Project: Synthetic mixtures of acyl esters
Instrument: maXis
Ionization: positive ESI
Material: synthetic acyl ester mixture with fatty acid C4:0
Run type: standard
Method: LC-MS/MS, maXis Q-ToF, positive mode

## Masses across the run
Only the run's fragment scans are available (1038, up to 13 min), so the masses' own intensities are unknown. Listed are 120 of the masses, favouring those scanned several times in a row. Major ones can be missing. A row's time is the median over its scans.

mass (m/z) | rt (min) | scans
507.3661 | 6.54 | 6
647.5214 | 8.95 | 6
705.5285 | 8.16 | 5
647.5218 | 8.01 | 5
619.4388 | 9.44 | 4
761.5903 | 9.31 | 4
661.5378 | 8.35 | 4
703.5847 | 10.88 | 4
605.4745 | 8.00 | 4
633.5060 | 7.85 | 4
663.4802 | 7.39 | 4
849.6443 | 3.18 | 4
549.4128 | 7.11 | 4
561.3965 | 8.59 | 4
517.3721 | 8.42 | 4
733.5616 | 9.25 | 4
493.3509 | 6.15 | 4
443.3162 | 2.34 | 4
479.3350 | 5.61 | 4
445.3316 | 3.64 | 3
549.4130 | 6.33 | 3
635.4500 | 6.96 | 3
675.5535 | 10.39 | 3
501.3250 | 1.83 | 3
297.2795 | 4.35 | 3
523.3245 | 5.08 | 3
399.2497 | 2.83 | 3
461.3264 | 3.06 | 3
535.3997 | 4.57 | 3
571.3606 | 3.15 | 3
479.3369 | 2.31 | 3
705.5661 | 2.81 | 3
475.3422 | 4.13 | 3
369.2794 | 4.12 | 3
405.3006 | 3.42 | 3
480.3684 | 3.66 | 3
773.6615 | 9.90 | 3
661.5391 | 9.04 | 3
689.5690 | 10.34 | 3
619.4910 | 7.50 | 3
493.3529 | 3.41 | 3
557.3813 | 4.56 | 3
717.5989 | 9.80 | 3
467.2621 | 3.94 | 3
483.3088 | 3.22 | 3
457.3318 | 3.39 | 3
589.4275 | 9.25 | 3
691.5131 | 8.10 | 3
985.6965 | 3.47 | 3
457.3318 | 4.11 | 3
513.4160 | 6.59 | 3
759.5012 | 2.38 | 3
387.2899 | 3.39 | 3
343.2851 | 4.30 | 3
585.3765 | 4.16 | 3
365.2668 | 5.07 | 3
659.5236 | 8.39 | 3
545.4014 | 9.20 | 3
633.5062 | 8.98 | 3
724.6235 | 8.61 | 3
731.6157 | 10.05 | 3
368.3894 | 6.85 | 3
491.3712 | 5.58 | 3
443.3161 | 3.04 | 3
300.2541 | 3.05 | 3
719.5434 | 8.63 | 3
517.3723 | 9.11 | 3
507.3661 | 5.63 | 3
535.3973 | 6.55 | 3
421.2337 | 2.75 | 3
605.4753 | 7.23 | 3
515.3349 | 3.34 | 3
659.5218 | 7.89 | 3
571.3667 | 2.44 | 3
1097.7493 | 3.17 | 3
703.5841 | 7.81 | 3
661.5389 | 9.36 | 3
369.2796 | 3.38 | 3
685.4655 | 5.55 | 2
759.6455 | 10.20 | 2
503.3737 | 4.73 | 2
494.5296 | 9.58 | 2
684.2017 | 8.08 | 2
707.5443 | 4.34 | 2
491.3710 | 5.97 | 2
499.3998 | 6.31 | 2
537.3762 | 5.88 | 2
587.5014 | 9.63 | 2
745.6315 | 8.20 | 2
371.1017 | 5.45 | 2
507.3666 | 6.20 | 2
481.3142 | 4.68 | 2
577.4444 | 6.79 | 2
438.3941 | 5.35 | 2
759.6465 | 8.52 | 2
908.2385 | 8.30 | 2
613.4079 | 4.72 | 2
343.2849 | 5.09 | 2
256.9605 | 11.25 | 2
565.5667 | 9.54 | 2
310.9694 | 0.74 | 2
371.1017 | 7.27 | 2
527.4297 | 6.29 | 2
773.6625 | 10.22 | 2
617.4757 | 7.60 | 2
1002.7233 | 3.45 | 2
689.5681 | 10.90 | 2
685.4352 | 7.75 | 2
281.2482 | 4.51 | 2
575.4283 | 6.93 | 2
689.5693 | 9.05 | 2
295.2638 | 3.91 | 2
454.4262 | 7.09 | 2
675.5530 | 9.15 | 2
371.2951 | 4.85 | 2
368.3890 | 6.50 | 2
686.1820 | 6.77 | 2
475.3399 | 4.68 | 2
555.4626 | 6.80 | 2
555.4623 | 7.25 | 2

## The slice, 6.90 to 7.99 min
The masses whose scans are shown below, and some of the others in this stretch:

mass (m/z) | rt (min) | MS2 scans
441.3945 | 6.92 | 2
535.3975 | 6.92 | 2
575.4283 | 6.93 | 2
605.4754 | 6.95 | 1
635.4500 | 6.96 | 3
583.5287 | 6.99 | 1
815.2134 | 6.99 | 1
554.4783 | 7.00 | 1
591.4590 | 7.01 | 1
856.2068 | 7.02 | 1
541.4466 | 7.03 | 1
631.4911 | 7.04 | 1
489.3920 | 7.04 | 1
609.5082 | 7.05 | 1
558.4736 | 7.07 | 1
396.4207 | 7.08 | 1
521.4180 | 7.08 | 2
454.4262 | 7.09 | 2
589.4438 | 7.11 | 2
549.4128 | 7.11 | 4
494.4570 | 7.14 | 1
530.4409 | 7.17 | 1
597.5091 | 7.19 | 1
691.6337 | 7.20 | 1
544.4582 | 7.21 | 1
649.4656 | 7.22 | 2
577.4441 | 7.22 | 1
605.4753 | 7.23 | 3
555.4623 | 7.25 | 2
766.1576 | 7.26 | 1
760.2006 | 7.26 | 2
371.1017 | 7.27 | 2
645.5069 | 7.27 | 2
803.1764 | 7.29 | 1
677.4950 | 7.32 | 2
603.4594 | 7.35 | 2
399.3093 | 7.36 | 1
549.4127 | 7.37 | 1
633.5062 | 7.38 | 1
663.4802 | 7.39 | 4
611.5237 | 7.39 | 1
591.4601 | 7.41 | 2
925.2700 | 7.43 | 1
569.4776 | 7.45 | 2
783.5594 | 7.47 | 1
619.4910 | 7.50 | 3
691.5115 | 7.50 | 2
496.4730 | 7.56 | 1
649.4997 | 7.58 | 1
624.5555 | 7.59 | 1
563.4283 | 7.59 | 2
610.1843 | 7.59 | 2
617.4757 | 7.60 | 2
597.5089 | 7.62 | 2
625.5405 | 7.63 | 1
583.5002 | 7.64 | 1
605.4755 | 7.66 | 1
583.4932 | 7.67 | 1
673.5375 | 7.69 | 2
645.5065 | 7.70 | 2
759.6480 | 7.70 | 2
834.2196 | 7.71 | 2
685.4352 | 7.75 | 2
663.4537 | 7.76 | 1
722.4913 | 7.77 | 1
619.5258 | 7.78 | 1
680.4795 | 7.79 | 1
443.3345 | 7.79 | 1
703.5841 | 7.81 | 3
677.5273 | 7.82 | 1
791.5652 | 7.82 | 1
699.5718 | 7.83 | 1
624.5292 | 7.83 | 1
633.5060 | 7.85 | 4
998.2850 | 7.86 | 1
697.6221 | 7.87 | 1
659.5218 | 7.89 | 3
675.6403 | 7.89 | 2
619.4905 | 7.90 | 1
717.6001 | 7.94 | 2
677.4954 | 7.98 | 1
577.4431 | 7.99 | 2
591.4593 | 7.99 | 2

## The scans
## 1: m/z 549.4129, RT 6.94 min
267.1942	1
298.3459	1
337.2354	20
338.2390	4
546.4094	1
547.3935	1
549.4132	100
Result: Tentative composition C31H58NaO6+.

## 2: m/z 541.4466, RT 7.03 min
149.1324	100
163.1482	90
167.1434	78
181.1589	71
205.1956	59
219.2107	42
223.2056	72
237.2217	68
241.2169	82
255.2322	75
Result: Assigned ions: 255.2322 C16H31O2+, 167.1434 C11H19O+, 163.1482 C12H19+, 149.1324 C11H17+. Composition C32H61O6+; not identified further. Likely class: Fatty Acyls.

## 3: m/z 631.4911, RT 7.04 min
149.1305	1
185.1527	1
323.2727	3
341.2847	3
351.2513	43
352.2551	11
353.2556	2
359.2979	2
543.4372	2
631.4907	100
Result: Composition C37H68NaO6+; not identified further. Another ion of the same compound would help confirm this.

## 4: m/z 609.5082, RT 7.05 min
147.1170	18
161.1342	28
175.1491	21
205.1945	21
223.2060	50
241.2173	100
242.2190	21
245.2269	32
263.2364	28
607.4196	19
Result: Composition C37H69O6+; not identified further.

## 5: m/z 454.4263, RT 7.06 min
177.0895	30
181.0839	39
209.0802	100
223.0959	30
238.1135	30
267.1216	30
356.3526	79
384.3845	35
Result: Fragments: 384.3845 C24H50NO2+, 356.3526 C22H46NO2+. Tentative composition C28H56NO3+. Some main peaks are unassigned, so the spectrum may be mixed.

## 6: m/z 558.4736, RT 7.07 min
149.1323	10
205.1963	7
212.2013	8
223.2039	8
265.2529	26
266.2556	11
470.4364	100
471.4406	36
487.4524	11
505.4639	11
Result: Fragment formulas: 265.2529 C18H33O+, 149.1323 C11H17+. Tentative composition C32H64NO6+.

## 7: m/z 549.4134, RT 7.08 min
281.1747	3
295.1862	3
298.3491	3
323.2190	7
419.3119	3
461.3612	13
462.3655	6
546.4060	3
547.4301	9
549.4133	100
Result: Assigned ions: 419.3119 C24H44NaO4+, 323.2190 C17H32NaO4+, 295.1862 C15H28NaO4+, 281.1747 C16H25O4+. Tentative composition C31H58NaO6+.

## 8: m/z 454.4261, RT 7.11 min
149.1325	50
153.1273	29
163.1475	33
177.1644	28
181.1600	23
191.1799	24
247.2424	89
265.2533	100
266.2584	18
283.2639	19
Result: Assigned product ions: 265.2533 C18H33O+, 247.2424 C18H31+, 177.1644 C13H21+, 163.1475 C12H19+, 153.1273 C10H17O+, 149.1325 C11H17+. Tentative composition C28H56NO3+. Likely class: Fatty Acyls.

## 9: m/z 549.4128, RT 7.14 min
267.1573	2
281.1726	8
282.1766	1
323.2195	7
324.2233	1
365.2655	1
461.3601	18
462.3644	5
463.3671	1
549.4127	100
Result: Peaks explained: 281.1726 C14H26NaO4+, 267.1573 C13H24NaO4+. Tentative composition C31H58NaO6+.

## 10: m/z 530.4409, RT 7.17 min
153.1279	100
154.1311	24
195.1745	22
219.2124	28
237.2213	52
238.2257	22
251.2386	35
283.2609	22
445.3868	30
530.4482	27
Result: Assigned ions: 445.3868 C26H53O5+, 237.2213 C16H29O+, 153.1279 C10H17O+. Tentative composition C30H60NO6+.

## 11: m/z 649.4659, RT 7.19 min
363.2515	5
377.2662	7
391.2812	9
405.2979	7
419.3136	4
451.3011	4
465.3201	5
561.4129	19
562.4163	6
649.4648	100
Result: Candidate ion formulas, none certain: C36H66NaO8+ 0.21.

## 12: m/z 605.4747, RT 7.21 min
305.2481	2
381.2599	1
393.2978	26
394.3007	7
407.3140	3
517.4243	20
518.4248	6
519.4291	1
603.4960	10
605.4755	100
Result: Tentative composition C35H66NaO6+.

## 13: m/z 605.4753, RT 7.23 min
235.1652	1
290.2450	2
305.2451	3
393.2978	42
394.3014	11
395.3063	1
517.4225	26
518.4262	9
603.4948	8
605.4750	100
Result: Tentative composition C35H66NaO6+.

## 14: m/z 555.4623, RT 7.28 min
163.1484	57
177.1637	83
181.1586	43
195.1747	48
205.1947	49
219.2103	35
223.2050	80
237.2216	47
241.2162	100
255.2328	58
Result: Ion C33H63O6+, likely [M+H]+ of C33H62O6; structure open. Likely class: Fatty Acyls.

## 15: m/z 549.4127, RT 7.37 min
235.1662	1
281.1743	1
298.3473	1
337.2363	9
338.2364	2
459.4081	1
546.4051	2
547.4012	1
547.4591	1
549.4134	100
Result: Fragment formulas: 337.2363 C20H33O4+, 281.1743 C16H25O4+, 235.1662 C13H24NaO2+. Tentative composition C31H58NaO6+.

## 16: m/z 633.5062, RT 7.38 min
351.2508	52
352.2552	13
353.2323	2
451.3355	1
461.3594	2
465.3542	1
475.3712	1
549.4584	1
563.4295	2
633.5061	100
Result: Tentative composition C37H70NaO6+.

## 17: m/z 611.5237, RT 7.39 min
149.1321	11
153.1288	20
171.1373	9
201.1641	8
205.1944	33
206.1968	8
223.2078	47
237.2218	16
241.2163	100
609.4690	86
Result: Assigned product ions: 241.2163 C15H29O2+, 237.2218 C16H29O+, 205.1944 C15H25+. Tentative composition C37H71O6+.

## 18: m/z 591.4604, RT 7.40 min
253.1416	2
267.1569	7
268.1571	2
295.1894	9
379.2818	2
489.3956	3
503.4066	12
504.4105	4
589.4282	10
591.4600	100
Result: Tentative composition C34H64NaO6+.

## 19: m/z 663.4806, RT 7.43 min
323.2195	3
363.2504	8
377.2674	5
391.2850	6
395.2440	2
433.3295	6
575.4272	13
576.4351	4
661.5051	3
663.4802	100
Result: Fragment formulas: 391.2850 C24H39O4+, 377.2674 C23H37O4+, 363.2504 C20H36NaO4+. Tentative composition C37H68NaO8+.

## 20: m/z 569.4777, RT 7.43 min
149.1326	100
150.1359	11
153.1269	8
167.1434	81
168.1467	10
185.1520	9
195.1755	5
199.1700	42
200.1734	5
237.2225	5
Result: Tentative composition C34H65O6+. Likely class: Fatty Acyls.

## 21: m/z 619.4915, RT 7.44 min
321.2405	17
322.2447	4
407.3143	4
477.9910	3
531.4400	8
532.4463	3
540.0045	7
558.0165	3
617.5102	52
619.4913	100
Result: Tentative composition C36H68NaO6+. Another ion of the same compound would help confirm this.

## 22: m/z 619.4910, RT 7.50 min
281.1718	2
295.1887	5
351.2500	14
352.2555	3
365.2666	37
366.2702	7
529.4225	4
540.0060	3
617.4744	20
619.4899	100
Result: Ion C36H68NaO6+, likely [M+Na]+ of C36H68O6; structure open. Likely class: Fatty Acyls. Another ion of the same compound would help confirm this.

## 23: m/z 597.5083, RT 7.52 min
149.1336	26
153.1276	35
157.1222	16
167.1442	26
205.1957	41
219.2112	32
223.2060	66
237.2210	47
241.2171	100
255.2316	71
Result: Ion C36H69O6+, likely [M+H]+ of C36H68O6; structure open. Likely class: Fatty Acyls.

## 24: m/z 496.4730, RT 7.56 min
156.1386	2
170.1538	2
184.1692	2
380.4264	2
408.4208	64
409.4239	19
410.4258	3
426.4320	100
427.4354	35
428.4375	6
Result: Tentative composition C31H62NO3+. A better scan would help confirm this.

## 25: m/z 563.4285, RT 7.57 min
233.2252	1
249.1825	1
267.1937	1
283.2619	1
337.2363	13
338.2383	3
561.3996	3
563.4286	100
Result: Ion C32H60NaO6+, likely [M+Na]+ of C32H60O6; structure open. A better scan would help confirm this.

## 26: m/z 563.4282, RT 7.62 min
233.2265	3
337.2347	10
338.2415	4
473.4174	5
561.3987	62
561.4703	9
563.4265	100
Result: Tentative composition C32H60NaO6+. A better scan would help confirm this.

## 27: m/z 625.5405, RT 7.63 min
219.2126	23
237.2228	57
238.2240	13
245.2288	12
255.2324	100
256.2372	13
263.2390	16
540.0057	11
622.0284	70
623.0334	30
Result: Tentative composition C38H73O6+.

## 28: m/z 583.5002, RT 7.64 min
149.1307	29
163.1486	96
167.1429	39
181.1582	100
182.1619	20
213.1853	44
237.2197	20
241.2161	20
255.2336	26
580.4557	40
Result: Small ions: 167.1429 C11H19O+, 163.1486 C12H19+.

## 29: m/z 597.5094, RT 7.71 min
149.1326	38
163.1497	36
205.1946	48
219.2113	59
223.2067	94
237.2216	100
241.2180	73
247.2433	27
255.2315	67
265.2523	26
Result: Ion C36H69O6+, likely [M+H]+ of C36H68O6; structure open. Likely class: Fatty Acyls.

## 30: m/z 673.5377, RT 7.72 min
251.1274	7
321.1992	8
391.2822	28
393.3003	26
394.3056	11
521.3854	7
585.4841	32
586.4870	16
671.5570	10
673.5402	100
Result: Tentative composition C40H74NaO6+. A better scan would help confirm this.

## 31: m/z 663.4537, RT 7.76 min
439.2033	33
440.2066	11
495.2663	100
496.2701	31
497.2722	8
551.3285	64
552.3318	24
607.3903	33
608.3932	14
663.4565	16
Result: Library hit: Tris(2,4-di-tert-butylphenyl)phosphate; C42H63O4P; [M+H]+; CC(C)(C)c1ccc(OP(=O)(Oc2ccc(C(C)(C)C)cc2C(C)(C)C)Oc2ccc(C(C)(C)C)cc2C(C)(C)C)c(C(C)(C)C)c1. Compound class: Organic acids and derivatives > Organic phosphoric acids and derivatives.

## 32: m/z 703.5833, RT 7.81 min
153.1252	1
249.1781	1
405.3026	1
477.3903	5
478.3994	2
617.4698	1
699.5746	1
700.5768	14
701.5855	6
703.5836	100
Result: Tentative composition C42H80NaO6+. A better scan would help confirm this.

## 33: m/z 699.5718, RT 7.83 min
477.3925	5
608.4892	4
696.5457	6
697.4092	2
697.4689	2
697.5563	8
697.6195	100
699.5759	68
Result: Reads as inorganic or metal-containing ion.

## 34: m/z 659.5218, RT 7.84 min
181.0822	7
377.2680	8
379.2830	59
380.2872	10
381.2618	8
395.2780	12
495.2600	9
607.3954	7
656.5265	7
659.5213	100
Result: Tentative composition C39H72NaO6+.

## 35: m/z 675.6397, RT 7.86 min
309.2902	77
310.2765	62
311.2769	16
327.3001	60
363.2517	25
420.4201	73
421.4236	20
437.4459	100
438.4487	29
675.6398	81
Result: Candidate ion formulas, none certain: C43H83N2O3+ 0.65. If right, neutral C43H82N2O3, [M+H]+.

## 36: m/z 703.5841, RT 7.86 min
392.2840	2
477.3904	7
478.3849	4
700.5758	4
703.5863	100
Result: Tentative composition C42H80NaO6+.

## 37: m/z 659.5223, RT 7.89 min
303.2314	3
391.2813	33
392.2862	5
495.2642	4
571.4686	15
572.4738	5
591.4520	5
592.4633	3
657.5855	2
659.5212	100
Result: Tentative composition C39H72NaO6+.

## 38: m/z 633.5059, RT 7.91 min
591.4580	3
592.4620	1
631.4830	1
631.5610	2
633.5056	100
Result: Neutral losses: C3H6 to 591.4580. Tentative composition C37H70NaO6+. A better scan would help confirm this.

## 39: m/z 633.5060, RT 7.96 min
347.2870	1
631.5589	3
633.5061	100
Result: Tentative composition C37H70NaO6+. A better scan would help confirm this.

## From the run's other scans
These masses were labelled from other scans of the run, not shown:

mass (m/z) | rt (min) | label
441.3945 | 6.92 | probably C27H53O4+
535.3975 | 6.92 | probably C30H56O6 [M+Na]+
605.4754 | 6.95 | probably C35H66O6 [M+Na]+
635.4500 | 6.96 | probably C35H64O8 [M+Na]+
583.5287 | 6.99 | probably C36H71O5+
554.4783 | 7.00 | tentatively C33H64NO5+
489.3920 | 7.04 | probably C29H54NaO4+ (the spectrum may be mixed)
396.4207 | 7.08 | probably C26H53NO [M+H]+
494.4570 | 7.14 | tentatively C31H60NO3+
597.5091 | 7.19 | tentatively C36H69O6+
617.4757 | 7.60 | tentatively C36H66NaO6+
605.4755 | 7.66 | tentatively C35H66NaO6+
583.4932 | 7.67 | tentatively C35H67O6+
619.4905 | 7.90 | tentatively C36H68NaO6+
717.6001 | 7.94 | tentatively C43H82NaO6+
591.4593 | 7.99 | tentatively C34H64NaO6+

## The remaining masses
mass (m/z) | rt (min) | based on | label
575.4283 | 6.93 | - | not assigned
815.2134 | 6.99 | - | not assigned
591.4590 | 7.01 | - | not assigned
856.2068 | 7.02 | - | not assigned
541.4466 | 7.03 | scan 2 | C32H61O6+
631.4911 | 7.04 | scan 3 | probably C37H68NaO6+
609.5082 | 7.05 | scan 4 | probably C37H69O6+
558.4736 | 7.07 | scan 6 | tentatively C32H64NO6+
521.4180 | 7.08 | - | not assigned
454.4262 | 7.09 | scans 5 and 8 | tentatively C28H56NO3+ (the spectrum may be mixed)
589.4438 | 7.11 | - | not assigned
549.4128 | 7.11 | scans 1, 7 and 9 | tentatively C31H58NaO6+
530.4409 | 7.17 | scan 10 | tentatively C30H60NO6+
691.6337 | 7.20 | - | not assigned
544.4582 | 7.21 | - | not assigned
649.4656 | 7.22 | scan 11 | not assigned
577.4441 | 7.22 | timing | probably [M+Na]+ of the molecule that gives 555.4623 (C33H62O6)
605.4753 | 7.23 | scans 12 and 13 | tentatively C35H66NaO6+
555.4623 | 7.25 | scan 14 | probably C33H62O6 [M+H]+
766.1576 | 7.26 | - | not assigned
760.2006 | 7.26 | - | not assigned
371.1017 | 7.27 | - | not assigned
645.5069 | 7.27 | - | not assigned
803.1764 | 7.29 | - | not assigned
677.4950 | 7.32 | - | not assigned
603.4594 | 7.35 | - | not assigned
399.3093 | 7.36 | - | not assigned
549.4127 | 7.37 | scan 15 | tentatively C31H58NaO6+
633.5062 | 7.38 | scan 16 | tentatively C37H70NaO6+
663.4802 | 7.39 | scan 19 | tentatively C37H68NaO8+
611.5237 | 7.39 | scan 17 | tentatively C37H71O6+
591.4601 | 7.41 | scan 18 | tentatively C34H64NaO6+
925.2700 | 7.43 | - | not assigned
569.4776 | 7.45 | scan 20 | tentatively C34H65O6+
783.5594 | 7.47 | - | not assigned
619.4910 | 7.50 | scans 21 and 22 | probably C36H68O6 [M+Na]+
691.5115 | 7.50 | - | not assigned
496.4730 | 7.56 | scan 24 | tentatively C31H62NO3+
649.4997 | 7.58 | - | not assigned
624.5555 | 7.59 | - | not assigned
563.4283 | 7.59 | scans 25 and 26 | probably C32H60O6 [M+Na]+
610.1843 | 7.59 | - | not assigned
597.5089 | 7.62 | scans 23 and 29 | probably C36H68O6 [M+H]+
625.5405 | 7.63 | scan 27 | tentatively C38H73O6+
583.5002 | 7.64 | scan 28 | not assigned
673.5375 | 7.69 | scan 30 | tentatively C40H74NaO6+
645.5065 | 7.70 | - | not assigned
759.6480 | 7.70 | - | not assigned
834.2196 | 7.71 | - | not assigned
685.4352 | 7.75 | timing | probably [M+Na]+ of the molecule that gives 663.4537 (putatively Tris(2,4-di-tert-butylphenyl)phosphate), usually a lab contaminant
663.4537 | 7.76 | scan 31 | putatively Tris(2,4-di-tert-butylphenyl)phosphate, C42H63O4P [M+H]+, usually a lab contaminant
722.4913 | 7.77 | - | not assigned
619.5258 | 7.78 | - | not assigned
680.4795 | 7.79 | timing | probably [M+NH4]+ of the molecule that gives 663.4537 (putatively Tris(2,4-di-tert-butylphenyl)phosphate), usually a lab contaminant
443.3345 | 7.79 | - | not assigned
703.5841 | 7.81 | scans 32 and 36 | tentatively C42H80NaO6+
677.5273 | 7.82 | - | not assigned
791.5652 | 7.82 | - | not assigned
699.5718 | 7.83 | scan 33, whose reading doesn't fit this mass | not assigned
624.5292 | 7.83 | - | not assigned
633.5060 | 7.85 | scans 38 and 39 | tentatively C37H70NaO6+
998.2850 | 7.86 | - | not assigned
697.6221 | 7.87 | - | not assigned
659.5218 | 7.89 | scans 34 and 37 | tentatively C39H72NaO6+
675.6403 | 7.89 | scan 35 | not assigned
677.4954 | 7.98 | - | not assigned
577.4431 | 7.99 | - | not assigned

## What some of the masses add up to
- At 7.25 min, 2 masses probably come from one molecule, C33H62O6: 555.4623 [M+H]+ and 577.4441 [M+Na]+.
- At 7.76 min, 3 masses probably come from one molecule, putatively Tris(2,4-di-tert-butylphenyl)phosphate (C42H63O4P), usually a lab contaminant: 663.4537 [M+H]+, 685.4352 [M+Na]+ and 680.4795 [M+NH4]+.